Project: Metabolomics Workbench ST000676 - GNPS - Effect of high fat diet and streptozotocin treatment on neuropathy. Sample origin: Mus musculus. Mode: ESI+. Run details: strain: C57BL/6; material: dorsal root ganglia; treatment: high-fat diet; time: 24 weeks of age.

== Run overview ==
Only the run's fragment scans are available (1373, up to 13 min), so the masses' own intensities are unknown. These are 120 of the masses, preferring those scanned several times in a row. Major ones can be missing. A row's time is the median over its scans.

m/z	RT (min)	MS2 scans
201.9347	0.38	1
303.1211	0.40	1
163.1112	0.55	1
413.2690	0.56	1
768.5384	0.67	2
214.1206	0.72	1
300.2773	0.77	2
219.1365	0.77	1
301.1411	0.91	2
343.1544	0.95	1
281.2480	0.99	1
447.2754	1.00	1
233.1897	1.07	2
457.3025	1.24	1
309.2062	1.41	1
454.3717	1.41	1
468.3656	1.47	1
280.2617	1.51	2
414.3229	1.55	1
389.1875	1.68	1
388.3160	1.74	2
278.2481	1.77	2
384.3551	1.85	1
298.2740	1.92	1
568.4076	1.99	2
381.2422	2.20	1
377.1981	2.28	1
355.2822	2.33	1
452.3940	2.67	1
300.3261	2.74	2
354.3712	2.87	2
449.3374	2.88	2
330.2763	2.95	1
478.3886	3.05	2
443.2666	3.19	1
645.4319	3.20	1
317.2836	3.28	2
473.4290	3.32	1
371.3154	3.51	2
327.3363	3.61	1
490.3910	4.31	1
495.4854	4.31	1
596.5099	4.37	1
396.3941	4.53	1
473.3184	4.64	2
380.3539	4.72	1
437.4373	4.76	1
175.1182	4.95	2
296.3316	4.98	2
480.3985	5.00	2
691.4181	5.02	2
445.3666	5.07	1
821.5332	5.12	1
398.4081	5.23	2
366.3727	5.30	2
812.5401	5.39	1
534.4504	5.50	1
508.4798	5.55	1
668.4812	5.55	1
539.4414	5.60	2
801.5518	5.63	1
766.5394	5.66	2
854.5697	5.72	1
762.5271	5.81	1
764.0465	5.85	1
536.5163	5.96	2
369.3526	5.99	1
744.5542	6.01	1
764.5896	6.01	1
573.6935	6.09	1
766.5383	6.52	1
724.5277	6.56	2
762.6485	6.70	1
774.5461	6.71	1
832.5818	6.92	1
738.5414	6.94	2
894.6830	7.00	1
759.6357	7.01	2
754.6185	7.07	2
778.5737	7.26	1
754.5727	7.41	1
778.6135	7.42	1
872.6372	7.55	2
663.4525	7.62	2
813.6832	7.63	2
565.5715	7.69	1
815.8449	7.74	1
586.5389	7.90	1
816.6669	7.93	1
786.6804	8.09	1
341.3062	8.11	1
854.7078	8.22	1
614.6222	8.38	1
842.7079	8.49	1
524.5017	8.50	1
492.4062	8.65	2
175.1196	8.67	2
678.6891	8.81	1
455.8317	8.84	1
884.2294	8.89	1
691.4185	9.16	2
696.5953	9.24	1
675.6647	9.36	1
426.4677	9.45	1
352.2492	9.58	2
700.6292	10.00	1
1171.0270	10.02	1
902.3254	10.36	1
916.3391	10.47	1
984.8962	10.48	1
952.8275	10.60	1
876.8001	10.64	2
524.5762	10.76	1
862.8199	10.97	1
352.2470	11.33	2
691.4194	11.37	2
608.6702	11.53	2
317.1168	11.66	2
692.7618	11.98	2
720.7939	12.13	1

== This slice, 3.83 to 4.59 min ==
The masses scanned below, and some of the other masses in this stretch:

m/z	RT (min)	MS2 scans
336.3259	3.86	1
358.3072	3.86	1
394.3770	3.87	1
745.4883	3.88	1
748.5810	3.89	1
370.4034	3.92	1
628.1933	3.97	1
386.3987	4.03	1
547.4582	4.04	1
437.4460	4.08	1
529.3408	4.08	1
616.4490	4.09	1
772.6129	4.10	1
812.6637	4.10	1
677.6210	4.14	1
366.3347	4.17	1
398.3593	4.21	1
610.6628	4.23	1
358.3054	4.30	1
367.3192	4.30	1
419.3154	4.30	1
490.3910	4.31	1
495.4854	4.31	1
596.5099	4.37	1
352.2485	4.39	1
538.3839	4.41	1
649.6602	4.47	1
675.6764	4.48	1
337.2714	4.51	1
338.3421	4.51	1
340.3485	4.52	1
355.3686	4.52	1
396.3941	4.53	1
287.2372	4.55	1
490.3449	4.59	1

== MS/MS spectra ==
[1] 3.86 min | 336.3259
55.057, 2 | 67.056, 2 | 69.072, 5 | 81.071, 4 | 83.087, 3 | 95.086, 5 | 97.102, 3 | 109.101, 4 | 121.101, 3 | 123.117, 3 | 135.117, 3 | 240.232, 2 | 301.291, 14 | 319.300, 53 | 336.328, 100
Ion formula C22H42NO+; adduct and structure open. (p = 0.99).
Assigned peaks:
95.086: C7H11+
97.102: C7H13+
109.101: C8H13+
121.101: C9H13+
123.117: C9H15+
135.117: C10H15+
240.232: C15H30NO+
319.300: C22H39O+
336.328: precursor

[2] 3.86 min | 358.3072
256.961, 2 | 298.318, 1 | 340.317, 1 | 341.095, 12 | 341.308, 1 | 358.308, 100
Ion formula C22H41NNaO+; adduct and structure open. Another ion of the same compound would help confirm this.

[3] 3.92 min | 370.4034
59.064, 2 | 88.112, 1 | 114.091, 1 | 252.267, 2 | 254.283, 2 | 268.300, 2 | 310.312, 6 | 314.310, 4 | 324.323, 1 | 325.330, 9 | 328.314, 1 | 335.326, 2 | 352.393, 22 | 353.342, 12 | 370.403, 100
Ion C24H52NO+, likely [M+H]+ of C24H51NO; structure open.

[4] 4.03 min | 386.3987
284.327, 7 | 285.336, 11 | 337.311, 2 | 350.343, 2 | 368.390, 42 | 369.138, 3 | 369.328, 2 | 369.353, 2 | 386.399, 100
Ion C24H52NO2+, likely [M+H]+ of C24H51NO2; structure open. This scan alone may not settle the call. (p = 0.73).
Assigned peaks:
368.390: C24H50NO+
386.399: precursor

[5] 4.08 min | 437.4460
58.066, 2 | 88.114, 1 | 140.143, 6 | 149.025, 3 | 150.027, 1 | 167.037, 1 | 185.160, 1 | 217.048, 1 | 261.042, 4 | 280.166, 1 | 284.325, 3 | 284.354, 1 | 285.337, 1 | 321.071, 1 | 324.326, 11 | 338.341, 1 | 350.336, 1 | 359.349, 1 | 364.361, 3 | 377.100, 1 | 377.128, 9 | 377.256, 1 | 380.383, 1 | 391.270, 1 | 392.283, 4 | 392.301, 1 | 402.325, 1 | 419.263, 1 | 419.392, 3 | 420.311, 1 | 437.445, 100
Fragments with one fitting formula: 140.143 C9H18N+, 58.066 C3H8N+.

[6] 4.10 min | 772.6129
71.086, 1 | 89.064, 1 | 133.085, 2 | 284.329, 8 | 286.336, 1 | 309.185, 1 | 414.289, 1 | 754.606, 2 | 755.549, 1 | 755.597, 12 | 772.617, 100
Ion formula probably C40H86NO12+. This scan alone may not settle the call.

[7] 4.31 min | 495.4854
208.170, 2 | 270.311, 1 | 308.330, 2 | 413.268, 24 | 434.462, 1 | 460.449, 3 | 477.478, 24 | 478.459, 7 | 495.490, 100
Neutral losses: NH3 to 478.459, H2O + NH3 to 460.449.

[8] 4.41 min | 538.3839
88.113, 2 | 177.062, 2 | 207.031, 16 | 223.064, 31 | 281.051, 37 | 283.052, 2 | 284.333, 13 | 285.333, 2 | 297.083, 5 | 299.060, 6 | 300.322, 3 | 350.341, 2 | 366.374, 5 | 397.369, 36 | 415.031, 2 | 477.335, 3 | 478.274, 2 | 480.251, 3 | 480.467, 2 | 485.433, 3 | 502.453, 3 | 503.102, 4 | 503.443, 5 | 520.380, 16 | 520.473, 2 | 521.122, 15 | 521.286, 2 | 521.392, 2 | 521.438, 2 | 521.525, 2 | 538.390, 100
lysophosphatidylethanolamine; LPE 22:0; C27H56NO7P; [M+H]+. The spectrum gives chain length, not branching or attachment site.
Assigned peaks:
88.113: C5H14N+
350.341: C23H44NO+
366.374: C24H48NO+
397.369: C25H49O3+
477.335: C25H50O6P+
538.390: precursor

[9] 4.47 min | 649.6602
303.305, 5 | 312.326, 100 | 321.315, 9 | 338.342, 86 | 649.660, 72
Ion formula probably C42H85N2O2+. (p = 0.62).
Assigned peaks:
303.305: C22H39+
312.326: C20H42NO+
321.315: C22H41O+
338.342: C22H44NO+
649.660: precursor

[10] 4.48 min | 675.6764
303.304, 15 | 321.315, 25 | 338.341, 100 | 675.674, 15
Ion formula C44H87N2O2+; adduct and structure open. (p = 0.98).
Assigned peaks:
303.304: C22H39+
321.315: C22H41O+
338.341: C22H44NO+
675.674: precursor

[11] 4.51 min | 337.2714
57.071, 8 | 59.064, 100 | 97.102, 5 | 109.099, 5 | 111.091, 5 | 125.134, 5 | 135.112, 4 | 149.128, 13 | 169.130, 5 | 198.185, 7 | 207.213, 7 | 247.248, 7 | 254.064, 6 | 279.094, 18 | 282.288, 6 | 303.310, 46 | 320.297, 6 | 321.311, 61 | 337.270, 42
Fragments with one fitting formula: 149.128 C6H17N2O2+, 57.071 C4H9+.

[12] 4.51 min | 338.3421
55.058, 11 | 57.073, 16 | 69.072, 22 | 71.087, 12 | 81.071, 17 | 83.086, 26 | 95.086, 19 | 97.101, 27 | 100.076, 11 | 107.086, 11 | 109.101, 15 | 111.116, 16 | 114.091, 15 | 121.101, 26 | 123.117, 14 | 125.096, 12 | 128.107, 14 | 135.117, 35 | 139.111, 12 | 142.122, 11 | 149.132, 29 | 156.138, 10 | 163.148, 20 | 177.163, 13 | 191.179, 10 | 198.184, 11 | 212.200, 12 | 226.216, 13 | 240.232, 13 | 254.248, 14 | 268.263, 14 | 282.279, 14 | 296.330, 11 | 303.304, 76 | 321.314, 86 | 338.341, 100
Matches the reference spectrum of FA 22:1 amide: C22H43NO, ion [M+H]+. Double-bond position and branching are not determined.
Assigned peaks:
83.086: C6H11+
95.086: C7H11+
97.101: C7H13+
100.076: C5H10NO+
107.086: C8H11+
109.101: C8H13+
111.116: C8H15+
114.091: C6H12NO+
121.101: C9H13+
123.117: C9H15+
125.096: C8H13O+
128.107: C7H14NO+
135.117: C10H15+
139.111: C9H15O+
142.122: C8H16NO+
149.132: C11H17+
156.138: C9H18NO+
163.148: C12H19+
177.163: C13H21+
198.184: C12H24NO+
212.200: C13H26NO+
226.216: C14H28NO+
240.232: C15H30NO+
254.248: C16H32NO+
303.304: C22H39+
321.314: C22H41O+
338.341: precursor

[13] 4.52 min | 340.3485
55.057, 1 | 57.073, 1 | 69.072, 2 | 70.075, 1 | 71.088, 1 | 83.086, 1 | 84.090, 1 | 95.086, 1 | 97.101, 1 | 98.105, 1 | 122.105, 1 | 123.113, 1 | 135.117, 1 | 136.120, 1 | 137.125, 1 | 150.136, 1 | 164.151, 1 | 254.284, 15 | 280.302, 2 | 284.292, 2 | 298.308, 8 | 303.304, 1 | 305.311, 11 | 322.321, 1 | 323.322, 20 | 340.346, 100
Neutral losses: NH3 to 323.322, H2O + NH3 to 305.311. Fragments with one fitting formula: 135.117 C10H15+, 97.101 C7H13+, 83.086 C6H11+.

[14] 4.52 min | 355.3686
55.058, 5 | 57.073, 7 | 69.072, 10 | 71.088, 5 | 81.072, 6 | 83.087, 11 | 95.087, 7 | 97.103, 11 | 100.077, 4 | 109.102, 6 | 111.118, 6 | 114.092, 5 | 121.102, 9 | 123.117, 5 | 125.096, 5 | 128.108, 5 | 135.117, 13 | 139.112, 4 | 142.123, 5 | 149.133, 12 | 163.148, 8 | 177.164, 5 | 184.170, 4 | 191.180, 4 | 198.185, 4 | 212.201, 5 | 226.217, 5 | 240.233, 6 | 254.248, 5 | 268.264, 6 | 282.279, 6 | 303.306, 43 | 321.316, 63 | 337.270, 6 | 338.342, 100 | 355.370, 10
Comes out with scan 12, and together they fit one molecule, C22H43NO, as [M+H]+ there and [M+NH4]+ here. So this ion is probably C22H47N2O+.

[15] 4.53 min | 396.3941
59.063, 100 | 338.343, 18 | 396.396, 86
Ion formula probably C24H50N3O+. Another ion of the same compound would help confirm this.

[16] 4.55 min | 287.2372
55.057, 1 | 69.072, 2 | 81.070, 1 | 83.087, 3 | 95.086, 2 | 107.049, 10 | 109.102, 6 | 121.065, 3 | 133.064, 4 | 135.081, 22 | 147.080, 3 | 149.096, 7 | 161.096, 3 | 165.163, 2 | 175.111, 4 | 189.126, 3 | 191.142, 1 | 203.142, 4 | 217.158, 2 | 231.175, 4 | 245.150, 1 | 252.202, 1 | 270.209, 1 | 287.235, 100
Ion C20H31O+, likely [M+H]+ of C20H30O; structure open. (p = 0.87).
Assigned peaks:
81.070: C6H9+
95.086: C7H11+
107.049: C7H7O+
109.102: C8H13+
121.065: C8H9O+
133.064: C9H9O+
135.081: C9H11O+
147.080: C10H11O+
149.096: C10H13O+
161.096: C11H13O+
165.163: C12H21+
175.111: C12H15O+
191.142: C13H19O+
203.142: C14H19O+
217.158: C15H21O+
231.175: C16H23O+
287.235: precursor

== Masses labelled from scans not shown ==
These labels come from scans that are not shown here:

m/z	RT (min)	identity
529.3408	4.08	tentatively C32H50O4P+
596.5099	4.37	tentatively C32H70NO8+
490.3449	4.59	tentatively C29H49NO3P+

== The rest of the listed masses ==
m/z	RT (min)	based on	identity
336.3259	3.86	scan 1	C22H42NO+
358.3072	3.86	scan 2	probably C22H41NNaO+
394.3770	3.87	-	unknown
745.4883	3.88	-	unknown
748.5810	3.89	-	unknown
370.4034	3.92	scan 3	probably C24H51NO [M+H]+
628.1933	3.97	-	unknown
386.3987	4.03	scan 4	probably C24H51NO2 [M+H]+
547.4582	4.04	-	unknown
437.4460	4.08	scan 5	unknown
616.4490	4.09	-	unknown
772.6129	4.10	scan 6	tentatively C40H86NO12+
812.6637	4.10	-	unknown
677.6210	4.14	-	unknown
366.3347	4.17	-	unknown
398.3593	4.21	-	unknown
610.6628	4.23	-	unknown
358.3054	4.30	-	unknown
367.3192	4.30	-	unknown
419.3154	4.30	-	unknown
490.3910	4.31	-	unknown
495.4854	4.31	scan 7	unknown
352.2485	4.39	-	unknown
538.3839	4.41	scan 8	LPE 22:0, C27H56NO7P [M+H]+
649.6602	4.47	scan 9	tentatively C42H85N2O2+
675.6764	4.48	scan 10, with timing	probably [2M+H]+ of the molecule that gives 338.3421 (putatively FA 22:1 amide), usually a lab contaminant
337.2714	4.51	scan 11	unknown
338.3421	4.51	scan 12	putatively FA 22:1 amide, C22H43NO [M+H]+, usually a lab contaminant
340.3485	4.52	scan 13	unknown
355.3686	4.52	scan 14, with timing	probably [M+NH4]+ of the molecule that gives 338.3421 (putatively FA 22:1 amide), usually a lab contaminant
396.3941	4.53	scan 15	tentatively C24H50N3O+
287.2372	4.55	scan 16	probably C20H30O [M+H]+

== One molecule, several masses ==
- At 4.51 min, 3 masses probably come from one molecule, putatively FA 22:1 amide (C22H43NO), usually a lab contaminant: 338.3421 [M+H]+, 355.3686 [M+NH4]+ and 675.6764 [2M+H]+.